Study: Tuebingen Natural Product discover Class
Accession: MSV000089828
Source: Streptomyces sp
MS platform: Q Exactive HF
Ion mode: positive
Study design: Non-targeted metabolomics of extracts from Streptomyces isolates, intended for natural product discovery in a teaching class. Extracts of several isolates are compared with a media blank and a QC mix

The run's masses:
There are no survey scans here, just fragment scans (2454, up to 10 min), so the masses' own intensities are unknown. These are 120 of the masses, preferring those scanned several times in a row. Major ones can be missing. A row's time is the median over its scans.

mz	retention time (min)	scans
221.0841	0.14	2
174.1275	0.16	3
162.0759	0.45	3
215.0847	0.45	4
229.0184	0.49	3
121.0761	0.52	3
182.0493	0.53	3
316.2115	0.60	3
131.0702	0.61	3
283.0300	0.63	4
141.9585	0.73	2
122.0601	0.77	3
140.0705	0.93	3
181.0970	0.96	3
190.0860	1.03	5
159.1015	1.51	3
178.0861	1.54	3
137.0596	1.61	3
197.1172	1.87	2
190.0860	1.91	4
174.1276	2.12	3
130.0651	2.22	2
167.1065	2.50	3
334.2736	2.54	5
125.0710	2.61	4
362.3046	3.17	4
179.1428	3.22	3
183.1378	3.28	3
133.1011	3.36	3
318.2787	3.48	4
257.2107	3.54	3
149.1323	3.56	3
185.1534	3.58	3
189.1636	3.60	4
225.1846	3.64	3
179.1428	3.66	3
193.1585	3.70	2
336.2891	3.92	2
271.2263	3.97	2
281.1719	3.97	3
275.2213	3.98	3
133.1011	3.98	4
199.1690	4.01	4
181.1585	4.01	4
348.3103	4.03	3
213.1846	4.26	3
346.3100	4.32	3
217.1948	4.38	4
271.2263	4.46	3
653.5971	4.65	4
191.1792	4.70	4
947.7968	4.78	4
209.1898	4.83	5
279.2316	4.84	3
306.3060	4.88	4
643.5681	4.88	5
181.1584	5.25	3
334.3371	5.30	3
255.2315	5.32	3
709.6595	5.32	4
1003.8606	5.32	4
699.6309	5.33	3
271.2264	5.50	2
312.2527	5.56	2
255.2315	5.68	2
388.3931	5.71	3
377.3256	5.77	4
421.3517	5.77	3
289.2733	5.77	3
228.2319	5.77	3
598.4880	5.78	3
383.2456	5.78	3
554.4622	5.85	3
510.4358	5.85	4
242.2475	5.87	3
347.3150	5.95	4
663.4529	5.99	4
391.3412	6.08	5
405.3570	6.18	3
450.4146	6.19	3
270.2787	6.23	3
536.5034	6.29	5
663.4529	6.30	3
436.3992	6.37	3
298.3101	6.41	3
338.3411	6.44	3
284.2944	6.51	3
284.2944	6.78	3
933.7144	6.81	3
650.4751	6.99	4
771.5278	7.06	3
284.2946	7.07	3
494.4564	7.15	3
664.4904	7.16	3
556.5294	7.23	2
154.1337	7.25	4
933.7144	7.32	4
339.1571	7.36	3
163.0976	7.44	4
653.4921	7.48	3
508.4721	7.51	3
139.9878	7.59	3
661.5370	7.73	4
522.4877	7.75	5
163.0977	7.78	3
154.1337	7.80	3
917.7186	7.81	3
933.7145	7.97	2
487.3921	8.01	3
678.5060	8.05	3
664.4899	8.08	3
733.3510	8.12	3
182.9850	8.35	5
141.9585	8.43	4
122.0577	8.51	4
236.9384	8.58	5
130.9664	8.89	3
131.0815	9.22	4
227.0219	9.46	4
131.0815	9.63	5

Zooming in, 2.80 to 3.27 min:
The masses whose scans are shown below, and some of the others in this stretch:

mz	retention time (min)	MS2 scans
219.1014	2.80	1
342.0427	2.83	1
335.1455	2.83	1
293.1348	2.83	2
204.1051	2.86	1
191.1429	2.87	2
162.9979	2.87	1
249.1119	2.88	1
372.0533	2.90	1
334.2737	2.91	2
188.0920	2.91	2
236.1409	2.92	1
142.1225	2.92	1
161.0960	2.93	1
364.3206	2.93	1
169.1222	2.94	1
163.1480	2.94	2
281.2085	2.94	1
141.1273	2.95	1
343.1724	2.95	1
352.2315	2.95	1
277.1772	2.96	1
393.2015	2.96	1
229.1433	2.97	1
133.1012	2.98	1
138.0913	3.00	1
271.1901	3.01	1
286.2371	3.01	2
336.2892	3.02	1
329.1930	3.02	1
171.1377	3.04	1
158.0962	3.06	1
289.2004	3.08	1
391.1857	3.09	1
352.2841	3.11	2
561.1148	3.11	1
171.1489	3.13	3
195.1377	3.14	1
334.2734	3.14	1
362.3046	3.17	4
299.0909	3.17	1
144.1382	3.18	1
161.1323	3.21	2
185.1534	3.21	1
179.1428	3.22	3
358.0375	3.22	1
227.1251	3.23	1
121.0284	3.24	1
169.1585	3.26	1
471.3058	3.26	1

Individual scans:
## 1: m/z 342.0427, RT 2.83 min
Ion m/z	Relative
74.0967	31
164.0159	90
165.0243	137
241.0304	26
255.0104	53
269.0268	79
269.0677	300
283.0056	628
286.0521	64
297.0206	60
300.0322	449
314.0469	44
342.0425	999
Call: Ion formula probably C17H12NO5S+.
Fragment ions:
m/z 164.0159 C8H6NOS+
m/z 165.0243 C8H7NOS+•
m/z 269.0268 C15H9O3S+ (loss of C2H3NO2)
m/z 300.0322 C15H10NO4S+ (loss of C2H2O)
m/z 342.0425 precursor

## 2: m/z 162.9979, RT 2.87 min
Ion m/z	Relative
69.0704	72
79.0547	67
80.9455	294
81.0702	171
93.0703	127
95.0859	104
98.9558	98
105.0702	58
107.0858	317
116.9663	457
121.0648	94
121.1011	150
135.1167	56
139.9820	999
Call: Reads as inorganic or metal-containing ion. This scan alone may not settle the call.

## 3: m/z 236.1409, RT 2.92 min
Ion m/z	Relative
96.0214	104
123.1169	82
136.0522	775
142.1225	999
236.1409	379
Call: Low-mass fragments fit 142.1225 C8H16NO+, 123.1169 C9H15+.

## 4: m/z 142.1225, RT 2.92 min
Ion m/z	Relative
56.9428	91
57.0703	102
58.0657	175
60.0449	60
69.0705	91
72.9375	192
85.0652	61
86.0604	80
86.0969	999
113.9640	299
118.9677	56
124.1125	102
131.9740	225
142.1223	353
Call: Likely formula C8H15NO ([M+H]+, ion C8H16NO+).
Fragment ions:
m/z 57.0703 C4H9+ (loss of C4H7NO)
m/z 58.0657 C3H8N+ (loss of C5H8O)
m/z 60.0449 C2H6NO+ (loss of C6H10)
m/z 69.0705 C5H9+ (loss of C3H7NO)
m/z 85.0652 C5H9O+ (loss of C3H7N)
m/z 86.0604 C4H8NO+ (loss of C4H8)
m/z 86.0969 C5H12N+ (loss of C3H4O)
m/z 124.1125 C8H14N+ (loss of H2O)
m/z 142.1223 precursor

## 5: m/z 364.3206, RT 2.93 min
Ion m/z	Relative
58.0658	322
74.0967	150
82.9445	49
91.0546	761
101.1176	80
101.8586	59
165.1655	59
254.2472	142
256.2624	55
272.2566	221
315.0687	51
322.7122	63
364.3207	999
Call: Tentatively benzoxonium chloride, CCCCCCCCCCCC[N+](CCO)(CCO)Cc1ccccc1 or a related isomer (C23H42NO2, [M]+). Class: Benzene and substituted derivatives.
Fragment ions:
m/z 58.0658 C3H8N+
m/z 74.0967 C4H12N+
m/z 91.0546 C7H7+
m/z 364.3207 precursor

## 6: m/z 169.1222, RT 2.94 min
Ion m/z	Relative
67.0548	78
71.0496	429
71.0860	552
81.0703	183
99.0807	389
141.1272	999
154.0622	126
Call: Ion formula C10H17O2+; adduct and structure open.
Fragment ions:
m/z 67.0548 C5H7+
m/z 71.0496 C4H7O+ (loss of C6H10O)
m/z 71.0860 C5H11+ (loss of C5H6O2)
m/z 81.0703 C6H9+ (loss of C4H8O2)
m/z 99.0807 C6H11O+ (loss of C4H6O)
m/z 141.1272 C9H17O+ (loss of CO)

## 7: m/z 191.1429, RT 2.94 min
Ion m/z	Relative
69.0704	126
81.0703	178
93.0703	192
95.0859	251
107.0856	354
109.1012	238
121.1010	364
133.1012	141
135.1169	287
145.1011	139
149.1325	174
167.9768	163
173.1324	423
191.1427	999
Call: Ion formula C13H19O+; adduct and structure open.
Fragment ions:
m/z 69.0704 C5H9+
m/z 81.0703 C6H9+
m/z 93.0703 C7H9+ (loss of C6H10O)
m/z 95.0859 C7H11+ (loss of C6H8O)
m/z 107.0856 C8H11+ (loss of C5H8O)
m/z 109.1012 C8H13+ (loss of C5H6O)
m/z 121.1010 C9H13+ (loss of C4H6O)
m/z 133.1012 C10H13+ (loss of C3H6O)
m/z 135.1169 C10H15+ (loss of C3H4O)
m/z 145.1011 C11H13+ (loss of C2H6O)
m/z 149.1325 C11H17+ (loss of C2H2O)
m/z 173.1324 C13H17+ (loss of H2O)
m/z 191.1427 precursor

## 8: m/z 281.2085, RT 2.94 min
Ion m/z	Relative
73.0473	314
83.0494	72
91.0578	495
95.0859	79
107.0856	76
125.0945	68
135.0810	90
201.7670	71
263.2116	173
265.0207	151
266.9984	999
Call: Reads as siloxane background ion.

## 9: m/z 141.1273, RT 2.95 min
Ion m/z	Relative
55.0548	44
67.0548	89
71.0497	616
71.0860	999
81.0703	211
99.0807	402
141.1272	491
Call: Ion formula C9H17O+; adduct and structure open. May be an in-source fragment.
Fragment ions:
m/z 55.0548 C4H7+ (loss of C5H10O)
m/z 67.0548 C5H7+ (loss of C4H10O)
m/z 71.0497 C4H7O+ (loss of C5H10)
m/z 71.0860 C5H11+ (loss of C4H6O)
m/z 81.0703 C6H9+ (loss of C3H8O)
m/z 99.0807 C6H11O+ (loss of C3H6)
m/z 141.1272 precursor

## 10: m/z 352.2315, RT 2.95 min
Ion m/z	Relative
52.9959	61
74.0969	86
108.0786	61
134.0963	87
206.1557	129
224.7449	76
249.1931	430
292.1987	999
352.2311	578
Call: Low-mass fragments fit 134.0963 C9H12N+, 74.0969 C4H12N+.

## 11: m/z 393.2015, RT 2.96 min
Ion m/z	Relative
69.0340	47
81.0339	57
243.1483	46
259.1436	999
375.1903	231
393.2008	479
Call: Likely formula C20H28N2O6 ([M+H]+, ion C20H29N2O6+).

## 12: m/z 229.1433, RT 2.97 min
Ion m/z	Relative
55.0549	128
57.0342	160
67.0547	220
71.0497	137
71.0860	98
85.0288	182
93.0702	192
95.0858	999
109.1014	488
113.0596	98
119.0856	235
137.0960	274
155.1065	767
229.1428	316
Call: Likely formula C12H20O4 ([M+H]+, ion C12H21O4+).
Fragment ions:
m/z 55.0549 C4H7+
m/z 57.0342 C3H5O+
m/z 67.0547 C5H7+
m/z 71.0497 C4H7O+
m/z 71.0860 C5H11+
m/z 85.0288 C4H5O2+
m/z 93.0702 C7H9+
m/z 95.0858 C7H11+
m/z 109.1014 C8H13+
m/z 113.0596 C6H9O2+
m/z 119.0856 C9H11+
m/z 137.0960 C9H13O+ (loss of C3H8O3)
m/z 155.1065 C9H15O2+ (loss of C3H6O2)
m/z 229.1428 precursor

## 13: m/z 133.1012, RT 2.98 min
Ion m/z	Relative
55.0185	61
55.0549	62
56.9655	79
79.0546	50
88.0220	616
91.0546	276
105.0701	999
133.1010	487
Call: Ion formula C10H13+; adduct and structure open.
Fragment ions:
m/z 55.0549 C4H7+ (loss of C6H6)
m/z 79.0546 C6H7+ (loss of C4H6)
m/z 91.0546 C7H7+ (loss of C3H6)
m/z 105.0701 C8H9+ (loss of C2H4)
m/z 133.1010 precursor

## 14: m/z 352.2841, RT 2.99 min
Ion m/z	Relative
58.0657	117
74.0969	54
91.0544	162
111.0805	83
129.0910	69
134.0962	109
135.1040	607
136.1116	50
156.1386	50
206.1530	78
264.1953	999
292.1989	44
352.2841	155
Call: Ion formula probably C21H38NO3+.

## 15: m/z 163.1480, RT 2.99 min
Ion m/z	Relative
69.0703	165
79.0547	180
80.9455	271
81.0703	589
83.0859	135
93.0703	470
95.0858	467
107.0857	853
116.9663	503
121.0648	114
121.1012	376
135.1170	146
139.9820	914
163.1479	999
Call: Ion formula C12H19+; adduct and structure open.
Fragment ions:
m/z 69.0703 C5H9+ (loss of C7H10)
m/z 79.0547 C6H7+ (loss of C6H12)
m/z 81.0703 C6H9+ (loss of C6H10)
m/z 83.0859 C6H11+ (loss of C6H8)
m/z 93.0703 C7H9+ (loss of C5H10)
m/z 95.0858 C7H11+ (loss of C5H8)
m/z 107.0857 C8H11+ (loss of C4H8)
m/z 121.1012 C9H13+ (loss of C3H6)
m/z 135.1170 C10H15+ (loss of C2H4)
m/z 163.1479 precursor

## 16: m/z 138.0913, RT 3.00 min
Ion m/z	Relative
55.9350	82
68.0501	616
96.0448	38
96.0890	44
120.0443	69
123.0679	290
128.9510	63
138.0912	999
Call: Likely formula C8H11NO ([M+H]+, ion C8H12NO+).
Fragment ions:
m/z 68.0501 C4H6N+ (loss of C4H6O)
m/z 96.0448 C5H6NO+ (loss of C3H6)
m/z 123.0679 C7H9NO+•
m/z 138.0912 precursor
Chance of each structure for C8H11NO [M+H]+:
4-Dimethylaminophenol, CN(C)c1ccc(O)cc1 (0.28)
2-Methoxy-5-methylaniline, COc1ccc(C)cc1N (0.03)
something else (0.69)

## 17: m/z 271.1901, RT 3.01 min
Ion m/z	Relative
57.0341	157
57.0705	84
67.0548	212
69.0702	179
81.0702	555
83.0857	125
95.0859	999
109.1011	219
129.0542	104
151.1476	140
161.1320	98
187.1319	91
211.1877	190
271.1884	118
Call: Likely formula C15H26O4 ([M+H]+, ion C15H27O4+).
Fragment ions:
m/z 57.0341 C3H5O+
m/z 57.0705 C4H9+
m/z 67.0548 C5H7+
m/z 69.0702 C5H9+
m/z 81.0702 C6H9+
m/z 83.0857 C6H11+
m/z 95.0859 C7H11+
m/z 109.1011 C8H13+
m/z 129.0542 C6H9O3+
m/z 151.1476 C11H19+
m/z 161.1320 C12H17+
m/z 271.1884 precursor

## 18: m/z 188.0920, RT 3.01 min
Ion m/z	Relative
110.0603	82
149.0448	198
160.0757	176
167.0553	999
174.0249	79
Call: Reads as siloxane background ion.

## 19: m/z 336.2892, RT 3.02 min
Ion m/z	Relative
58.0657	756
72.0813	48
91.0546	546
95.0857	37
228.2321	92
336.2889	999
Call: Likely formula C21H38NO2 ([M]+, ion C21H38NO2+). Class: Benzene and substituted derivatives.
Fragment ions:
m/z 58.0657 C3H8N+
m/z 72.0813 C4H10N+
m/z 91.0546 C7H7+
m/z 95.0857 C7H11+
m/z 228.2321 C14H30NO+
m/z 336.2889 precursor
Chance of each structure for C21H38NO2 [M]+:
C[N+](C)(CCCCCCCCCCC(O)CO)Cc1ccccc1 (in silico) (0.12)
C[N+](C)(Cc1ccccc1)CC(O)CCCCCCCCCCO (in silico) (0.03)
something else (0.85)

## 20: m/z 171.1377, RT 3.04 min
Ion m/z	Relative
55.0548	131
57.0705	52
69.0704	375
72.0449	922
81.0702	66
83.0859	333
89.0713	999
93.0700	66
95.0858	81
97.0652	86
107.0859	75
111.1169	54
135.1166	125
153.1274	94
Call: Likely formula C10H18O2 ([M+H]+, ion C10H19O2+).

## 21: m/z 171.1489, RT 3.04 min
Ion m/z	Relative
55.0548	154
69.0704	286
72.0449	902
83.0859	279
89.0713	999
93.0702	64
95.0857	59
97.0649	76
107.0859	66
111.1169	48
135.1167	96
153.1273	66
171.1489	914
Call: Tentatively 3-Cyclohexyl-1,1-dimethylurea, CN(C)C(=O)NC1CCCCC1 or a related isomer (C9H18N2O, [M+H]+).
Fragment ions:
m/z 55.0548 C4H7+
m/z 69.0704 C5H9+
m/z 72.0449 C3H6NO+ (loss of C6H13N)
m/z 83.0859 C6H11+ (loss of C3H8N2O)
m/z 89.0713 C3H9N2O+ (loss of C6H10)
m/z 93.0702 C7H9+
m/z 95.0857 C7H11+ (loss of C2H8N2O)
m/z 97.0649 C6H9O+ (loss of C3H10N2)
m/z 107.0859 C8H11+
m/z 111.1169 C8H15+ (loss of CH4N2O)
m/z 171.1489 precursor
Chance of each structure for C9H18N2O [M+H]+:
3-Cyclohexyl-1,1-dimethylurea, CN(C)C(=O)NC1CCCCC1 (0.30)
something else (0.70)

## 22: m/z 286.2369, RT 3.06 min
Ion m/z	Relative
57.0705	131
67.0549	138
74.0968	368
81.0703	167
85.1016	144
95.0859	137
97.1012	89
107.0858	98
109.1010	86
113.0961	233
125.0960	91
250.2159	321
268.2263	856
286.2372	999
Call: Ion formula C16H32NO3+; adduct and structure open.
Fragment ions:
m/z 57.0705 C4H9+
m/z 67.0549 C5H7+
m/z 74.0968 C4H12N+
m/z 81.0703 C6H9+
m/z 85.1016 C6H13+
m/z 95.0859 C7H11+
m/z 97.1012 C7H13+
m/z 107.0858 C8H11+
m/z 109.1010 C8H13+
m/z 113.0961 C7H13O+
m/z 125.0960 C8H13O+
m/z 286.2372 precursor

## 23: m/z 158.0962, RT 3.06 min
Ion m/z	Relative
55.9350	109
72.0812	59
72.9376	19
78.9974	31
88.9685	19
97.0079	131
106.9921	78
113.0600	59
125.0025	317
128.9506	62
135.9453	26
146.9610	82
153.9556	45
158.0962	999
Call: Unassigned.

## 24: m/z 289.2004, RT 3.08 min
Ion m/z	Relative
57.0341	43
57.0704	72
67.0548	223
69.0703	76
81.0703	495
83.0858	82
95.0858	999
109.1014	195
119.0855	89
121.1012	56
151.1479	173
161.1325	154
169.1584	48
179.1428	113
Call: Likely formula C15H28O5 ([M+H]+, ion C15H29O5+).
Fragment ions:
m/z 57.0341 C3H5O+
m/z 57.0704 C4H9+
m/z 67.0548 C5H7+
m/z 69.0703 C5H9+
m/z 81.0703 C6H9+
m/z 83.0858 C6H11+
m/z 95.0858 C7H11+
m/z 109.1014 C8H13+
m/z 119.0855 C9H11+
m/z 121.1012 C9H13+
m/z 151.1479 C11H19+
m/z 161.1325 C12H17+
m/z 169.1584 C11H21O+
m/z 179.1428 C12H19O+

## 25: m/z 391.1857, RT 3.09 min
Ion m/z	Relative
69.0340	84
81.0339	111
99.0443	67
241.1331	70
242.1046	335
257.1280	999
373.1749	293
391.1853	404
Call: Likely formula C20H26N2O6 ([M+H]+, ion C20H27N2O6+).
Fragment ions:
m/z 69.0340 C4H5O+
m/z 81.0339 C5H5O+
m/z 99.0443 C5H7O2+
m/z 241.1331 C15H17N2O+
m/z 242.1046 C14H14N2O2+•
m/z 257.1280 C15H17N2O2+
m/z 391.1853 precursor

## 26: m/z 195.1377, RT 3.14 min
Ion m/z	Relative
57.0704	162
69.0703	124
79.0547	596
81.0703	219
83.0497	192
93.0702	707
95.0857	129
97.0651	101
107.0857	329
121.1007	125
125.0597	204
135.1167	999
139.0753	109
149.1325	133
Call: Ion formula C12H19O2+; adduct and structure open.
Fragment ions:
m/z 57.0704 C4H9+
m/z 69.0703 C5H9+
m/z 79.0547 C6H7+
m/z 81.0703 C6H9+
m/z 83.0497 C5H7O+
m/z 93.0702 C7H9+
m/z 95.0857 C7H11+
m/z 97.0651 C6H9O+ (loss of C6H10O)
m/z 107.0857 C8H11+ (loss of C4H8O2)
m/z 121.1007 C9H13+ (loss of C3H6O2)
m/z 125.0597 C7H9O2+ (loss of C5H10)
m/z 135.1167 C10H15+ (loss of C2H4O2)
m/z 139.0753 C8H11O2+ (loss of C4H8)
m/z 149.1325 C11H17+ (loss of CH2O2)

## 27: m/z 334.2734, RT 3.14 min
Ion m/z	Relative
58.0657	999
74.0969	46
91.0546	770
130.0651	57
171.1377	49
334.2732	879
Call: Likely formula C21H36NO2 ([M]+, ion C21H36NO2+). Class: Benzene and substituted derivatives.
Fragment ions:
m/z 58.0657 C3H8N+
m/z 74.0969 C4H12N+
m/z 91.0546 C7H7+
m/z 130.0651 C9H8N+
m/z 171.1377 C10H19O2+
m/z 334.2732 precursor

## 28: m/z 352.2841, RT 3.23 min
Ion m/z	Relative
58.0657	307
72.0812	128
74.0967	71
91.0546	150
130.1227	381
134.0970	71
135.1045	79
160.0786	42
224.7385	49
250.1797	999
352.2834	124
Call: Ion formula C21H38NO3+; adduct and structure open.
Fragment ions:
m/z 58.0657 C3H8N+
m/z 72.0812 C4H10N+
m/z 74.0967 C4H12N+
m/z 91.0546 C7H7+
m/z 130.1227 C7H16NO+
m/z 134.0970 C9H12N+
m/z 250.1797 C15H24NO2+
m/z 352.2834 precursor

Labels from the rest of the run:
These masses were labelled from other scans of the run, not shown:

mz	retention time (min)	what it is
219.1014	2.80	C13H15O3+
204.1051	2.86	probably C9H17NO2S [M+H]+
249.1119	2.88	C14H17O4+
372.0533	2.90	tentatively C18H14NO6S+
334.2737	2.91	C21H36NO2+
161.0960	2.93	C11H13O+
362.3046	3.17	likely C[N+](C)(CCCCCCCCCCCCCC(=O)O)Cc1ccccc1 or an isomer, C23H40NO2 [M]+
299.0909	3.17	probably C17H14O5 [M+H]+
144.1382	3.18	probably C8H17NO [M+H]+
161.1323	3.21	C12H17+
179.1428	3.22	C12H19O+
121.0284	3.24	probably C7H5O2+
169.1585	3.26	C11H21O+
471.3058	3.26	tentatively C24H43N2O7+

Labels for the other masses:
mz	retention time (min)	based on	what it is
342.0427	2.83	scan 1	tentatively C17H12NO5S+
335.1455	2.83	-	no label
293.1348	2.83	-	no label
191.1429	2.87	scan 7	C13H19O+
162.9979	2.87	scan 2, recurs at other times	probably an inorganic or metal-containing ion (perhaps background, or a peak's tail)
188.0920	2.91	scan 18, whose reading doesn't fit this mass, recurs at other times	no label (perhaps background, or a peak's tail)
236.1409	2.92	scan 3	no label
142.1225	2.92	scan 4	probably C8H15NO [M+H]+
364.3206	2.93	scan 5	tentatively benzoxonium chloride or an isomer, C23H42NO2 [M]+, usually a lab contaminant
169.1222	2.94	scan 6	C10H17O2+
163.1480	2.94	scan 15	C12H19+
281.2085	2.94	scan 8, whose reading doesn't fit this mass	no label
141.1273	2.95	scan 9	C9H17O+
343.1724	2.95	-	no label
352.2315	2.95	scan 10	no label
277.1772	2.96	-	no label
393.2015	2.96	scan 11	probably C20H28N2O6 [M+H]+
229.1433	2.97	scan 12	probably C12H20O4 [M+H]+
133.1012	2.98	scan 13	C10H13+
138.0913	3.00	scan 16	probably C8H11NO [M+H]+
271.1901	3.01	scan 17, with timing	probably [M+H-H2O]+ of the molecule that gives 289.2004 (C15H28O5)
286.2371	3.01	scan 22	C16H32NO3+
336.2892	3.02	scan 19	probably C21H38NO2 [M]+
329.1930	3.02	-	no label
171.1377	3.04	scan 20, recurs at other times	probably C10H18O2 [M+H]+ (perhaps background, or a peak's tail)
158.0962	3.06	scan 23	no label
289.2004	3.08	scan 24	probably C15H28O5 [M+H]+
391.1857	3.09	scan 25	probably C20H26N2O6 [M+H]+
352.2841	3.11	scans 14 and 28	tentatively C21H38NO3+
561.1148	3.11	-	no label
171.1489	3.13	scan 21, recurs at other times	tentatively 3-Cyclohexyl-1,1-dimethylurea or an isomer, C9H18N2O [M+H]+ (perhaps background, or a peak's tail)
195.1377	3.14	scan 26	C12H19O2+
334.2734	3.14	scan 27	probably C21H36NO2 [M]+
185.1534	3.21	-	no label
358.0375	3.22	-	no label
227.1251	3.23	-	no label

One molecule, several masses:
- At 3.08 min, 2 masses probably come from one molecule, C15H28O5: 289.2004 [M+H]+ and 271.1901 [M+H-H2O]+.